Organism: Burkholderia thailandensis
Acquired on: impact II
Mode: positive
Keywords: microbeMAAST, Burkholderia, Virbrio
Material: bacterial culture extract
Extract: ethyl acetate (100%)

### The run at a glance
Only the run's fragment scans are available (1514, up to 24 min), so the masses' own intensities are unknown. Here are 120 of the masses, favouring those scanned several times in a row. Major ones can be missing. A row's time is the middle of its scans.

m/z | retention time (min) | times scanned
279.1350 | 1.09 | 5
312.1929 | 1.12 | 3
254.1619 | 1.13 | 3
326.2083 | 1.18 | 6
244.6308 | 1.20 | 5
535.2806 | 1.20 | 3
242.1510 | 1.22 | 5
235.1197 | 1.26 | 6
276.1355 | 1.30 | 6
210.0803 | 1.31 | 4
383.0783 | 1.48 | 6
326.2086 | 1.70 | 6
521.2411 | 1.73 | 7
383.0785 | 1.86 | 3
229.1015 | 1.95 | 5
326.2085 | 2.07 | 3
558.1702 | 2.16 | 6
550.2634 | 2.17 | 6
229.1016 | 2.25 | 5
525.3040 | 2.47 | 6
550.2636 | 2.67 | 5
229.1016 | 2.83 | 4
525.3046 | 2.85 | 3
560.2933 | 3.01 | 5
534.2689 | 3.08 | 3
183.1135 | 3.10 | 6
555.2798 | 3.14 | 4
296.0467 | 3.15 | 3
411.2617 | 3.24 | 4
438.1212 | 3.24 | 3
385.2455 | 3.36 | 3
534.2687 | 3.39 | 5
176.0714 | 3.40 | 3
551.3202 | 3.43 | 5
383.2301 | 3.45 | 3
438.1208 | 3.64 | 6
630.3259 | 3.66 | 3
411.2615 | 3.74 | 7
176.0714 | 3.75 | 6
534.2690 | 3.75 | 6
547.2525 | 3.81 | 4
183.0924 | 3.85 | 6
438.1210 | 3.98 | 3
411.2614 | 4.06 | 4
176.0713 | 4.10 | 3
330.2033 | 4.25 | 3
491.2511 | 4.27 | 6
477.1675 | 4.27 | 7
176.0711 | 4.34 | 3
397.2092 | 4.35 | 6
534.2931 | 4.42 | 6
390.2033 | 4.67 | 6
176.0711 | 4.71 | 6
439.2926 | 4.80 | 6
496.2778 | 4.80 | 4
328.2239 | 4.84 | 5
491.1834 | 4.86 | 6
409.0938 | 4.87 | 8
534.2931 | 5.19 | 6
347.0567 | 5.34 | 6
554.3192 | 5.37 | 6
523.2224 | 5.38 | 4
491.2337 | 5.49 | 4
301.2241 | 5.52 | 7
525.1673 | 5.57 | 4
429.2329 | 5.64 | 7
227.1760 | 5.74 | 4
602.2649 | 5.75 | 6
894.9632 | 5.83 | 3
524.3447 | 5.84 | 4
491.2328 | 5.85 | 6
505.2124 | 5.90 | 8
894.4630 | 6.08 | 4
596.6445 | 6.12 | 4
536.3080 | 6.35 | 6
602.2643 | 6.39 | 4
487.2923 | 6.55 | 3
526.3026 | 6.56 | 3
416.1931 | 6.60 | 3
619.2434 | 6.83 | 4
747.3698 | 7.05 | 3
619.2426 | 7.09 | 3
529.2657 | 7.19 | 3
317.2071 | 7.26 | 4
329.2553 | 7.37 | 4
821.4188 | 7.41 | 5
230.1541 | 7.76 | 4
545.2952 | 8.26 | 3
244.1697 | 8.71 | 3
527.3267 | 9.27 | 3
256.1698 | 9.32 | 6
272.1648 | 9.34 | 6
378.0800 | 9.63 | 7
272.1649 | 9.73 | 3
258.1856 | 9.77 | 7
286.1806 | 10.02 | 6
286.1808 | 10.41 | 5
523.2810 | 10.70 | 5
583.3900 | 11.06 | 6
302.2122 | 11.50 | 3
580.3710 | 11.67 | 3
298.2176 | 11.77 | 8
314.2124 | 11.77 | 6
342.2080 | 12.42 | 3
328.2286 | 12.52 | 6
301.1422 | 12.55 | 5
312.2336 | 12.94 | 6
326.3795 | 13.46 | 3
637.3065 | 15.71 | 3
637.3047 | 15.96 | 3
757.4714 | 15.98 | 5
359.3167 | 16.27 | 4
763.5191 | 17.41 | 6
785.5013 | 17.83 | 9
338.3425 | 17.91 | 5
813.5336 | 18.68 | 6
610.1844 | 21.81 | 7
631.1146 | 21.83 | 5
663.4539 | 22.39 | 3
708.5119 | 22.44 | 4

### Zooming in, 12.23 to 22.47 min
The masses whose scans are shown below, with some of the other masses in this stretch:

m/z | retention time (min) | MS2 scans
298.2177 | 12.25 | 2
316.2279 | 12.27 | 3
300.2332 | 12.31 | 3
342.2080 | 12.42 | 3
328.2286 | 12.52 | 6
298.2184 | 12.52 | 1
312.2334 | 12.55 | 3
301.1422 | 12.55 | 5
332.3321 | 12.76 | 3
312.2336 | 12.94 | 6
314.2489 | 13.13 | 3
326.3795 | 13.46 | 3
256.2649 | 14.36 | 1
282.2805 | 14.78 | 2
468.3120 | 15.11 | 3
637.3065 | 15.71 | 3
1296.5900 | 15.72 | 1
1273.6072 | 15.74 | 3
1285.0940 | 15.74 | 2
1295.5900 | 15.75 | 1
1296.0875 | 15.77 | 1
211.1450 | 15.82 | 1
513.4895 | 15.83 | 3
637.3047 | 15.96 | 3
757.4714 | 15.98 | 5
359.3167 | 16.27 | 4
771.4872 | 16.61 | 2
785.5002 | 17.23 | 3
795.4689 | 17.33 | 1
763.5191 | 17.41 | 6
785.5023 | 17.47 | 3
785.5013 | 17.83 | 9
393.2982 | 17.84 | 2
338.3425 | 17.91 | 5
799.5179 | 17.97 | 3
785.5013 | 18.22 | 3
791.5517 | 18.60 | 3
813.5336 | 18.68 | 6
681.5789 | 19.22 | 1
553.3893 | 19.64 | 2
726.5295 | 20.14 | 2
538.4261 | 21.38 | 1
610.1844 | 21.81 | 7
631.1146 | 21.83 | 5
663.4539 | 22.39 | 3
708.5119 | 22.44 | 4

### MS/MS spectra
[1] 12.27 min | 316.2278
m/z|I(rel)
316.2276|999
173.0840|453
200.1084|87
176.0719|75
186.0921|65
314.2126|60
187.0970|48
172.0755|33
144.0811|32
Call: Ion C20H30NO2+, likely [M+H]+ of C20H29NO2; structure open. Likely class: Quinolines and derivatives.
Peak assignments:
m/z 144.0811 C10H10N+
m/z 172.0755 C11H10NO+
m/z 173.0840 C11H11NO+•
m/z 176.0719 C10H10NO2+
m/z 186.0921 C12H12NO+
m/z 200.1084 C13H14NO+
m/z 316.2276 C20H30NO2+ precursor
Structure candidates for C20H29NO2 [M+H]+, most likely first:
2-decyl-1-hydroxy-3-methylquinolin-4-one, CCCCCCCCCCc1c(C)c(=O)c2ccccc2n1O (25%)
3-decyl-1-hydroxy-2-methylquinolin-4-one, CCCCCCCCCCc1c(C)n(O)c2ccccc2c1=O (7%)
1-methoxy-3-methyl-2-nonylquinolin-4-one, CCCCCCCCCc1c(C)c(=O)c2ccccc2n1OC (6%)
not listed (62%)

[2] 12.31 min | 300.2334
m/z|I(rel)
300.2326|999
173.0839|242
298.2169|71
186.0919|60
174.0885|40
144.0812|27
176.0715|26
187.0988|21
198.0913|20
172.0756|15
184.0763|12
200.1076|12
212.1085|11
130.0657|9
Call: Ion C20H30NO+, likely [M+H]+ of C20H29NO; structure open.
Peak assignments:
m/z 144.0812 C10H10N+
m/z 172.0756 C11H10NO+
m/z 173.0839 C11H11NO+•
m/z 186.0919 C12H12NO+
m/z 200.1076 C13H14NO+
m/z 300.2326 C20H30NO+ precursor
Structure candidates for C20H29NO [M+H]+, most likely first:
2-decyl-3-methyl-1H-quinolin-4-one, CCCCCCCCCCc1[nH]c2ccccc2c(=O)c1C (in silico) (19%)
2-Undecyl-4(1H)-quinolinone, CCCCCCCCCCCc1cc(=O)c2ccccc2[nH]1 (4%)
CCCCCCCCCCc1cc(OC)c2ccccc2n1 (4%)
2-(6,7-dimethyloctyl)-3-methyl-1H-quinolin-4-one, Cc1c(CCCCCC(C)C(C)C)[nH]c2ccccc2c1=O (4%)
1-methyl-2-n-decylquinolin-4(1h)-one, CCCCCCCCCCc1cc(=O)c2ccccc2n1C (3%)
not listed (66%)

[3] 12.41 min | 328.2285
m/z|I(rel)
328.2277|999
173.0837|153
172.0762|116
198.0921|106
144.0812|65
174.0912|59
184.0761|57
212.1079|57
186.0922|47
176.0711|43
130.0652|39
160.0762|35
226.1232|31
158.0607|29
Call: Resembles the [M+H]+ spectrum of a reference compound (CCCCCCC=CCc1c(C)c(O)c2ccccc2[n+]1[O-], m/z 300.1958); the precursor differs by +C2H4. Likely C21H29NO2, observed as [M+H]+.
Peak assignments:
m/z 130.0652 C9H8N+
m/z 144.0812 C10H10N+
m/z 158.0607 C10H8NO+
m/z 160.0762 C10H10NO+
m/z 172.0762 C11H10NO+
m/z 173.0837 C11H11NO+•
m/z 174.0912 C11H12NO+
m/z 176.0711 C10H10NO2+
m/z 184.0761 C12H10NO+
m/z 186.0922 C12H12NO+
m/z 198.0921 C13H12NO+
m/z 212.1079 C14H14NO+
m/z 226.1232 C15H16NO+
m/z 328.2277 C21H30NO2+ precursor

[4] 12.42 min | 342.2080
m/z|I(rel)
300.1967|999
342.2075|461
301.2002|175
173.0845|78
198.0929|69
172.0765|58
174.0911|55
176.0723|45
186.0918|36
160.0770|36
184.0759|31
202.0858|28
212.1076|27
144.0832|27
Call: Composition C21H28NO3+; not identified further. Likely class: Quinolines and derivatives.
Peak assignments:
m/z 172.0765 C11H10NO+
m/z 174.0911 C11H12NO+
m/z 198.0929 C13H12NO+
m/z 300.1967 C19H26NO2+ loss of C2H2O
m/z 342.2075 C21H28NO3+ precursor

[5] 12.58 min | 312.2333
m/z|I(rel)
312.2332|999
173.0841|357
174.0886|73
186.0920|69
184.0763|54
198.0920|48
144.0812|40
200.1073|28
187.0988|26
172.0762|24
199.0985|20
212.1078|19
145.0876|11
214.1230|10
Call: [M+H]+ of C21H29NO; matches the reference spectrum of CCCCCCCCC=CCc1[nH]c2ccccc2c(=O)c1C. Chain, branch and double-bond positions are not determined.
Peak assignments:
m/z 144.0812 C10H10N+
m/z 172.0762 C11H10NO+
m/z 173.0841 C11H11NO+•
m/z 184.0763 C12H10NO+
m/z 186.0920 C12H12NO+
m/z 198.0920 C13H12NO+
m/z 200.1073 C13H14NO+
m/z 212.1078 C14H14NO+
m/z 214.1230 C14H16NO+ loss of C7H14
m/z 312.2332 C21H30NO+ precursor

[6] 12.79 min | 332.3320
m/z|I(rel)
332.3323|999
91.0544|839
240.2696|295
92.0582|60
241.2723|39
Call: [M]+ of C23H42N: Benzyl-dimethyl-tetradecylammonium, CCCCCCCCCCCCCC[N+](C)(C)Cc1ccccc1, or an isomer much like it. Likely class: Benzene and substituted derivatives.
Peak assignments:
m/z 91.0544 C7H7+
m/z 240.2696 C16H34N+ loss of C7H8
m/z 332.3323 C23H42N+ precursor

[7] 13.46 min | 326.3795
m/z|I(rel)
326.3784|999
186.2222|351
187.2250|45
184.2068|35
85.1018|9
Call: [M]+ of C22H48N: Didecyl-dimethylammonium, CCCCCCCCCC[N+](C)(C)CCCCCCCCCC, or an isomer much like it. Likely class: Organonitrogen compounds.
Peak assignments:
m/z 184.2068 C12H26N+
m/z 186.2222 C12H28N+
m/z 326.3784 C22H48N+ precursor

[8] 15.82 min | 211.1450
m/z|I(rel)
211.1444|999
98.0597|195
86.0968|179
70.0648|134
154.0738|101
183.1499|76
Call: Formula C11H18N2O2, ion [M+H]+. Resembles Cyclo(proline-leucine) (CC(C)CC1NC(=O)C2CCCN2C1=O) but not peak for peak; possibly an isomer. Belongs to Organic acids and derivatives / Carboxylic acids and derivatives.
Peak assignments:
m/z 70.0648 C4H8N+
m/z 86.0968 C5H12N+
m/z 98.0597 C5H8NO+
m/z 154.0738 C7H10N2O2+•
m/z 183.1499 C10H19N2O+ loss of CO
m/z 211.1444 C11H19N2O2+ precursor

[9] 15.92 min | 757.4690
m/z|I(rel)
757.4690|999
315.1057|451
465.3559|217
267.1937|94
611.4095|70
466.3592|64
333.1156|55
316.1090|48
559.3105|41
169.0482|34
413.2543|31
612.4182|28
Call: Ion C38H70NaO13+, likely [M+Na]+ of C38H70O13; structure open. Likely class: Fatty Acyls.
Peak assignments:
m/z 169.0482 C6H10NaO4+
m/z 333.1156 C12H22NaO9+
m/z 611.4095 C32H60NaO9+
m/z 757.4690 C38H70NaO13+ precursor
Structure candidates for C38H70O13 [M+Na]+, most likely first:
CCCCCCCCCCCC(CC(=O)OC(CCCCCCCCC)CC(=O)O)OC1OC(C)C(O)C(O)C1OC1OC(C)C(O)C(O)C1O (in silico) (21%)
not listed (79%)

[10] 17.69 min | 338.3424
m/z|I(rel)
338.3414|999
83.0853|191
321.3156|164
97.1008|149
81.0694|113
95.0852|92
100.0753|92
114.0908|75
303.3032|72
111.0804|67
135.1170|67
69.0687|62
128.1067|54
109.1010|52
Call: Ion C22H44NO+, likely [M+H]+ of C22H43NO; structure open.
Peak assignments:
m/z 69.0687 C5H9+
m/z 81.0694 C6H9+
m/z 83.0853 C6H11+
m/z 95.0852 C7H11+
m/z 97.1008 C7H13+
m/z 100.0753 C5H10NO+
m/z 109.1010 C8H13+
m/z 111.0804 C7H11O+
m/z 114.0908 C6H12NO+
m/z 128.1067 C7H14NO+
m/z 135.1170 C10H15+
m/z 303.3032 C22H39+ loss of H2O + NH3
m/z 321.3156 C22H41O+ loss of NH3
m/z 338.3414 C22H44NO+ precursor

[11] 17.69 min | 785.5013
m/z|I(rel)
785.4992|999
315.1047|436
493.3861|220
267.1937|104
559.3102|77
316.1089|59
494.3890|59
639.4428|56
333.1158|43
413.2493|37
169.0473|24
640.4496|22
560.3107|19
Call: Likely CCCCCCCCCCCC(CC(=O)O)OC(=O)CC(CCCCCCCCCCC)OC1OC(C)C(O)C(O)C1OC1OC(C)C(O)C(O)C1O or a close isomer (C40H74O13, [M+Na]+). Likely class: Fatty Acyls.
Peak assignments:
m/z 169.0473 C6H10NaO4+
m/z 315.1047 C12H20NaO8+
m/z 639.4428 C34H64NaO9+
m/z 785.4992 C40H74NaO13+ precursor

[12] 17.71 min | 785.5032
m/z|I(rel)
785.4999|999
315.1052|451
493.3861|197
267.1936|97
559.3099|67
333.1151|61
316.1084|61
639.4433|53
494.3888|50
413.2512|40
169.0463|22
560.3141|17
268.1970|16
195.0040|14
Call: Likely CCCCCCCCCCCC(CC(=O)O)OC(=O)CC(CCCCCCCCCCC)OC1OC(C)C(O)C(O)C1OC1OC(C)C(O)C(O)C1O or a close isomer (C40H74O13, [M+Na]+).
Peak assignments:
m/z 169.0463 C6H10NaO4+
m/z 267.1936 C14H28NaO3+
m/z 315.1052 C12H20NaO8+
m/z 333.1151 C12H22NaO9+
m/z 639.4433 C34H64NaO9+
m/z 785.4999 C40H74NaO13+ precursor

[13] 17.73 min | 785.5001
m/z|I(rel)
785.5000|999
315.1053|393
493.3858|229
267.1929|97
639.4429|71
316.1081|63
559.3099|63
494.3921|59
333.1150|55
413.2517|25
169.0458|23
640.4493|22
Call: Likely CCCCCCCCCCCC(CC(=O)O)OC(=O)CC(CCCCCCCCCCC)OC1OC(C)C(O)C(O)C1OC1OC(C)C(O)C(O)C1O or a close isomer (C40H74O13, [M+Na]+). Likely class: Fatty Acyls.
Peak assignments:
m/z 267.1929 C14H28NaO3+
m/z 315.1053 C12H20NaO8+
m/z 639.4429 C34H64NaO9+
m/z 785.5000 C40H74NaO13+ precursor

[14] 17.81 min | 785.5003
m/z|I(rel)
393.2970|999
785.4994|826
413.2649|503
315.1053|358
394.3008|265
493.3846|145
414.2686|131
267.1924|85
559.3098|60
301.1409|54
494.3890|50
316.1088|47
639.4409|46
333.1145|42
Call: Ion C40H74NaO13+, likely [M+Na]+ of C40H74O13; structure open. Likely class: Fatty Acyls.
Peak assignments:
m/z 267.1924 C14H28NaO3+
m/z 315.1053 C12H20NaO8+
m/z 393.2970 C22H42NaO4+
m/z 493.3846 C28H54NaO5+
m/z 639.4409 C34H64NaO9+
m/z 785.4994 C40H74NaO13+ precursor
Structure candidates for C40H74O13 [M+Na]+, most likely first:
CCCCCCCCCCCC(CC(=O)O)OC(=O)CC(CCCCCCCCCCC)OC1OC(C)C(O)C(O)C1OC1OC(C)C(O)C(O)C1O (31%)
CCCCCCCCCCCC(O)CC(=O)C(C(=O)O)(C(O)CCCCCCCCCCC)C1OC(C)C(O)C(O)C1OC1OC(C)C(O)C(O)C1O (3%)
not listed (66%)

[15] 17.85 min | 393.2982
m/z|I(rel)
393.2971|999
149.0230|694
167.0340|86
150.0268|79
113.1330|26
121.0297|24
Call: Ion C22H42NaO4+, likely [M+Na]+ of C22H42O4; structure open.

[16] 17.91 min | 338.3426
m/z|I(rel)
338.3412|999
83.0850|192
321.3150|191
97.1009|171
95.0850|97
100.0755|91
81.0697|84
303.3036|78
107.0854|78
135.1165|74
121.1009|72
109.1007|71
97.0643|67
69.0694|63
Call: Ion C22H44NO+, likely [M+H]+ of C22H43NO; structure open. Likely class: Fatty Acyls.
Peak assignments:
m/z 69.0694 C5H9+
m/z 81.0697 C6H9+
m/z 83.0850 C6H11+
m/z 95.0850 C7H11+
m/z 97.0643 C6H9O+
m/z 97.1009 C7H13+
m/z 100.0755 C5H10NO+
m/z 107.0854 C8H11+
m/z 109.1007 C8H13+
m/z 121.1009 C9H13+
m/z 135.1165 C10H15+
m/z 303.3036 C22H39+ loss of H2O + NH3
m/z 321.3150 C22H41O+ loss of NH3
m/z 338.3412 C22H44NO+ precursor

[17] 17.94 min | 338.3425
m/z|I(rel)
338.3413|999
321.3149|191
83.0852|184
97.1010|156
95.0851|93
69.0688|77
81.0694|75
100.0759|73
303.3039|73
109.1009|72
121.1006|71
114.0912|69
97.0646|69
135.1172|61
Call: Ion C22H44NO+, likely [M+H]+ of C22H43NO; structure open. Likely class: Fatty Acyls.
Peak assignments:
m/z 69.0688 C5H9+
m/z 81.0694 C6H9+
m/z 83.0852 C6H11+
m/z 95.0851 C7H11+
m/z 97.0646 C6H9O+
m/z 97.1010 C7H13+
m/z 100.0759 C5H10NO+
m/z 109.1009 C8H13+
m/z 114.0912 C6H12NO+
m/z 121.1006 C9H13+
m/z 135.1172 C10H15+
m/z 303.3039 C22H39+ loss of H2O + NH3
m/z 321.3149 C22H41O+ loss of NH3
m/z 338.3413 C22H44NO+ precursor

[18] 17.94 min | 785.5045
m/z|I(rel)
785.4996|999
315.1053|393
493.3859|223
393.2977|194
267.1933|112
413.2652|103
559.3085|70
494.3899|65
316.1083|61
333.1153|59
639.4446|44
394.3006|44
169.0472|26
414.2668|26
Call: Likely CCCCCCCCCCCC(CC(=O)O)OC(=O)CC(CCCCCCCCCCC)OC1OC(C)C(O)C(O)C1OC1OC(C)C(O)C(O)C1O or a close isomer (C40H74O13, [M+Na]+). Likely class: Fatty Acyls.
Peak assignments:
m/z 169.0472 C6H10NaO4+
m/z 267.1933 C14H28NaO3+
m/z 315.1053 C12H20NaO8+
m/z 333.1153 C12H22NaO9+
m/z 639.4446 C34H64NaO9+
m/z 785.4996 C40H74NaO13+ precursor

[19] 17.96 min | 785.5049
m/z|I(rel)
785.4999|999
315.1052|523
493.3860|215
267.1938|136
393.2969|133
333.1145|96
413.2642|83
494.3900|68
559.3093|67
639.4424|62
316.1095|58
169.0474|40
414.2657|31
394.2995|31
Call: Likely CCCCCCCCCCCC(CC(=O)O)OC(=O)CC(CCCCCCCCCCC)OC1OC(C)C(O)C(O)C1OC1OC(C)C(O)C(O)C1O or a close isomer (C40H74O13, [M+Na]+). Likely class: Fatty Acyls.
Peak assignments:
m/z 169.0474 C6H10NaO4+
m/z 315.1052 C12H20NaO8+
m/z 393.2969 C22H42NaO4+
m/z 639.4424 C34H64NaO9+
m/z 785.4999 C40H74NaO13+ precursor

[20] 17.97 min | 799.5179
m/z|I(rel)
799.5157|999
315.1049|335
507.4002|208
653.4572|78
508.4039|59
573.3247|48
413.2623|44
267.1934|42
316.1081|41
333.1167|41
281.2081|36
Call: Ion C41H76NaO13+, likely [M+Na]+ of C41H76O13; structure open.
Peak assignments:
m/z 267.1934 C14H28NaO3+
m/z 281.2081 C15H30NaO3+
m/z 315.1049 C12H20NaO8+
m/z 507.4002 C29H56NaO5+
m/z 653.4572 C35H66NaO9+
m/z 799.5157 C41H76NaO13+ precursor

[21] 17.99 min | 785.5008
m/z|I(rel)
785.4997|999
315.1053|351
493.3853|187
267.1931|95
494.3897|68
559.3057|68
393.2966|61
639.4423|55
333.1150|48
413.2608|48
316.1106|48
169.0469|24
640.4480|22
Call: Likely CCCCCCCCCCCC(CC(=O)O)OC(=O)CC(CCCCCCCCCCC)OC1OC(C)C(O)C(O)C1OC1OC(C)C(O)C(O)C1O or a close isomer (C40H74O13, [M+Na]+). Likely class: Fatty Acyls.
Peak assignments:
m/z 169.0469 C6H10NaO4+
m/z 267.1931 C14H28NaO3+
m/z 315.1053 C12H20NaO8+
m/z 393.2966 C22H42NaO4+
m/z 493.3853 C28H54NaO5+
m/z 559.3057 C26H48NaO11+
m/z 639.4423 C34H64NaO9+
m/z 785.4997 C40H74NaO13+ precursor

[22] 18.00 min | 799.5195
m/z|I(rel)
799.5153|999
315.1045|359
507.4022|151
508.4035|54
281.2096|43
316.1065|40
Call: Ion C41H76NaO13+, likely [M+Na]+ of C41H76O13; structure open. This scan alone may not settle the call.
Peak assignments:
m/z 315.1045 C12H20NaO8+
m/z 799.5153 C41H76NaO13+ precursor

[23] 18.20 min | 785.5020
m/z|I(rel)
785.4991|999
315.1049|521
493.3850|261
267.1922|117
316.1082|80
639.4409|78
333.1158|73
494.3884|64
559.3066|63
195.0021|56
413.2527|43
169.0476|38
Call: Likely CCCCCCCCCCCC(CC(=O)O)OC(=O)CC(CCCCCCCCCCC)OC1OC(C)C(O)C(O)C1OC1OC(C)C(O)C(O)C1O or a close isomer (C40H74O13, [M+Na]+). Likely class: Fatty Acyls.
Peak assignments:
m/z 169.0476 C6H10NaO4+
m/z 267.1922 C14H28NaO3+
m/z 315.1049 C12H20NaO8+
m/z 333.1158 C12H22NaO9+
m/z 493.3850 C28H54NaO5+
m/z 559.3066 C26H48NaO11+
m/z 639.4409 C34H64NaO9+
m/z 785.4991 C40H74NaO13+ precursor

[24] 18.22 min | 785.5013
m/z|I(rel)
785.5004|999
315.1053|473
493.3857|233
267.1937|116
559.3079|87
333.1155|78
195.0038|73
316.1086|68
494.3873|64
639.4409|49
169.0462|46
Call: Likely CCCCCCCCCCCC(CC(=O)O)OC(=O)CC(CCCCCCCCCCC)OC1OC(C)C(O)C(O)C1OC1OC(C)C(O)C(O)C1O or a close isomer (C40H74O13, [M+Na]+). Likely class: Fatty Acyls.
Peak assignments:
m/z 169.0462 C6H10NaO4+
m/z 315.1053 C12H20NaO8+
m/z 333.1155 C12H22NaO9+
m/z 639.4409 C34H64NaO9+
m/z 785.5004 C40H74NaO13+ precursor

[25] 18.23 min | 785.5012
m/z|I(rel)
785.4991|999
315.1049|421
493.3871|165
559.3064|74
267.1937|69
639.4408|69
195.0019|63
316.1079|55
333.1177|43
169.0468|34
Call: Likely CCCCCCCCCCCC(CC(=O)O)OC(=O)CC(CCCCCCCCCCC)OC1OC(C)C(O)C(O)C1OC1OC(C)C(O)C(O)C1O or a close isomer (C40H74O13, [M+Na]+). Likely class: Fatty Acyls.
Peak assignments:
m/z 169.0468 C6H10NaO4+
m/z 315.1049 C12H20NaO8+
m/z 559.3064 C26H48NaO11+
m/z 639.4408 C34H64NaO9+
m/z 785.4991 C40H74NaO13+ precursor

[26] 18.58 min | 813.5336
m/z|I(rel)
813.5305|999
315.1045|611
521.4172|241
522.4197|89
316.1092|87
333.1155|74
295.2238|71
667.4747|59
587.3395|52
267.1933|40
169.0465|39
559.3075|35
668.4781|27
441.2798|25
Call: Ion C42H78NaO13+, likely [M+Na]+ of C42H78O13; structure open.
Peak assignments:
m/z 169.0465 C6H10NaO4+
m/z 267.1933 C14H28NaO3+
m/z 295.2238 C16H32NaO3+
m/z 315.1045 C12H20NaO8+
m/z 333.1155 C12H22NaO9+
m/z 559.3075 C26H48NaO11+
m/z 667.4747 C36H68NaO9+
m/z 813.5305 C42H78NaO13+ precursor
Structure candidates for C42H78O13 [M+Na]+, most likely first:
CCCCCCCCCCCCCC(CC(=O)O)OC(=O)CC(CCCCCCCCCCC)OC1OC(C)C(O)C(O)C1OC1OC(C)C(O)C(O)C1O (in silico) (8%)
CCCCCCCCCCCCCC(CC(=O)OC(CCCCCCCCCCC)CC(=O)O)OC1OC(C)C(O)C(O)C1OC1OC(C)C(O)C(O)C1O (in silico) (5%)
not listed (87%)

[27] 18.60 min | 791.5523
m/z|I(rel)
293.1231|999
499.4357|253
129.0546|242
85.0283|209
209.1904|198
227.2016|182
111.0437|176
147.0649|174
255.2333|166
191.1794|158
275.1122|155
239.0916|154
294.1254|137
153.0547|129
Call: Ion C42H79O13+, likely [M+H]+ of C42H78O13; structure open.
Peak assignments:
m/z 85.0283 C4H5O2+
m/z 111.0437 C6H7O2+
m/z 129.0546 C6H9O3+
m/z 147.0649 C6H11O4+
m/z 153.0547 C8H9O3+
m/z 191.1794 C14H23+
m/z 209.1904 C14H25O+
m/z 227.2016 C14H27O2+
m/z 239.0916 C12H15O5+
m/z 255.2333 C16H31O2+
m/z 275.1122 C12H19O7+
m/z 293.1231 C12H21O8+
m/z 499.4357 C30H59O5+
Structure candidates for C42H78O13 [M+H]+, most likely first:
CCCCCCCCCCCCCC(CC(=O)O)OC(=O)CC(CCCCCCCCCCC)OC1OC(C)C(O)C(O)C1OC1OC(C)C(O)C(O)C1O (in silico) (9%)
CCCCCCCCCCCCCC(CC(=O)OC(CCCCCCCCCCC)CC(=O)O)OC1OC(C)C(O)C(O)C1OC1OC(C)C(O)C(O)C1O (in silico) (3%)
not listed (88%)

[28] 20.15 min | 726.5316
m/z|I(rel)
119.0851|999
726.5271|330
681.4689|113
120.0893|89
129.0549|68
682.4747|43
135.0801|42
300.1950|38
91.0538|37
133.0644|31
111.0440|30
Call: Losses from the precursor: C2H7N to 681.4689. Small ions: 119.0851 C9H11+.

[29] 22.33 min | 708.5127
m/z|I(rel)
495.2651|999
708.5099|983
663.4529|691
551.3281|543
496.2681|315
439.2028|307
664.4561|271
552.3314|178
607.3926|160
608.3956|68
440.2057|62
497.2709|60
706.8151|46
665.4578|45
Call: Losses from the precursor: C2H7N to 663.4529. Formula candidates: C37H76NO7P2+, score 0.19.

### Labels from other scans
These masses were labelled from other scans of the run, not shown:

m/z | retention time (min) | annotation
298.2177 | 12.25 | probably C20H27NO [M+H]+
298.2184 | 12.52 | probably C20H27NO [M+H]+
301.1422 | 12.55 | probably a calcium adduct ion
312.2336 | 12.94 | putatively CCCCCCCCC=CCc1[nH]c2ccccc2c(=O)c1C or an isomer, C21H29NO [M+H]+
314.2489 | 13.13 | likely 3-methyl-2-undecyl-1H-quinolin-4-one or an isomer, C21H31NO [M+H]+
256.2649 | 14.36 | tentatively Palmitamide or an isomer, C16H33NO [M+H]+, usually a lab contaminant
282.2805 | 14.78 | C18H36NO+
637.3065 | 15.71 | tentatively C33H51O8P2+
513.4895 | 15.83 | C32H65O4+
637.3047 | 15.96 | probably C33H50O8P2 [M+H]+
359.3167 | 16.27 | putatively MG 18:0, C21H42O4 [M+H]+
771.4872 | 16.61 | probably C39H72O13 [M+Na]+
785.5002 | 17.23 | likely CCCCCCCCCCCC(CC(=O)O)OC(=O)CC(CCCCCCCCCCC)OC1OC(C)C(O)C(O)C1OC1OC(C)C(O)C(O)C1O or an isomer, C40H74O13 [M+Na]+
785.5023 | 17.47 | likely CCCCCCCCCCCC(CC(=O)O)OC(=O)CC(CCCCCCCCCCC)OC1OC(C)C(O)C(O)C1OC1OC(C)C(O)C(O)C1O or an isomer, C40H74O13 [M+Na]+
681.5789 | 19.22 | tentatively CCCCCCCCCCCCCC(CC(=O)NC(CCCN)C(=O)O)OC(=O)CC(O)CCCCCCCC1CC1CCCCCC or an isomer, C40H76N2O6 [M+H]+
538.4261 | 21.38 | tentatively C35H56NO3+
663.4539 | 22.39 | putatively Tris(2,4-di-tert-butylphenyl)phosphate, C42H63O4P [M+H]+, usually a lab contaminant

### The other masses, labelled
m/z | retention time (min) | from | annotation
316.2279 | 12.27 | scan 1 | probably C20H29NO2 [M+H]+
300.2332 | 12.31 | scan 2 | probably C20H29NO [M+H]+
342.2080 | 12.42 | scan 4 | C21H28NO3+
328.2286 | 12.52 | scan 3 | probably C21H29NO2 [M+H]+
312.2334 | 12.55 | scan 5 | putatively CCCCCCCCC=CCc1[nH]c2ccccc2c(=O)c1C or an isomer, C21H29NO [M+H]+
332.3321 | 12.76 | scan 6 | Benzyl-dimethyl-tetradecylammonium or an isomer, C23H42N [M]+, usually a lab contaminant
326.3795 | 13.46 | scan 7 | Didecyl-dimethylammonium or an isomer, C22H48N [M]+, usually a lab contaminant
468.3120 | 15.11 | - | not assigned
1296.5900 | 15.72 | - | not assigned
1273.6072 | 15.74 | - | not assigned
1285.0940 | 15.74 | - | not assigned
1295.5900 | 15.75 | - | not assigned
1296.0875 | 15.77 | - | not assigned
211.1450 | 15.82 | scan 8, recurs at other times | tentatively Cyclo(proline-leucine) or an isomer, C11H18N2O2 [M+H]+ (perhaps background, or a peak's tail)
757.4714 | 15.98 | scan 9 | probably C38H70O13 [M+Na]+
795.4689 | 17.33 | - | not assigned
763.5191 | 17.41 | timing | probably [M+H]+ of the molecule that gives 785.5023 (C40H74O13)
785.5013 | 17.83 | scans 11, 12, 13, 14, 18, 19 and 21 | likely CCCCCCCCCCCC(CC(=O)O)OC(=O)CC(CCCCCCCCCCC)OC1OC(C)C(O)C(O)C1OC1OC(C)C(O)C(O)C1O or an isomer, C40H74O13 [M+Na]+
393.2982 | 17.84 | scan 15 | probably C22H42O4 [M+Na]+
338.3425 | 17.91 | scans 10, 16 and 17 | probably C22H43NO [M+H]+
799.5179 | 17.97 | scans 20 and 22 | probably C41H76O13 [M+Na]+
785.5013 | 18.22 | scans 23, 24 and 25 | likely CCCCCCCCCCCC(CC(=O)O)OC(=O)CC(CCCCCCCCCCC)OC1OC(C)C(O)C(O)C1OC1OC(C)C(O)C(O)C1O or an isomer, C40H74O13 [M+Na]+
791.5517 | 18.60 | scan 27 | probably C42H78O13 [M+H]+
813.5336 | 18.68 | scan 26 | probably C42H78O13 [M+Na]+
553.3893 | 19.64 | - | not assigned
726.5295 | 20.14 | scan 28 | not assigned
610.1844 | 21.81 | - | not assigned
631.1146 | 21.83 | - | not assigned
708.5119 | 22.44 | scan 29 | not assigned

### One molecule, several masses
- At 17.47 min, 2 masses probably come from one molecule, likely CCCCCCCCCCCC(CC(=O)O)OC(=O)CC(CCCCCCCCCCC)OC1OC(C)C(O)C(O)C1OC1OC(C)C(O)C(O)C1O or an isomer (C40H74O13): 785.5023 [M+Na]+ and 763.5191 [M+H]+.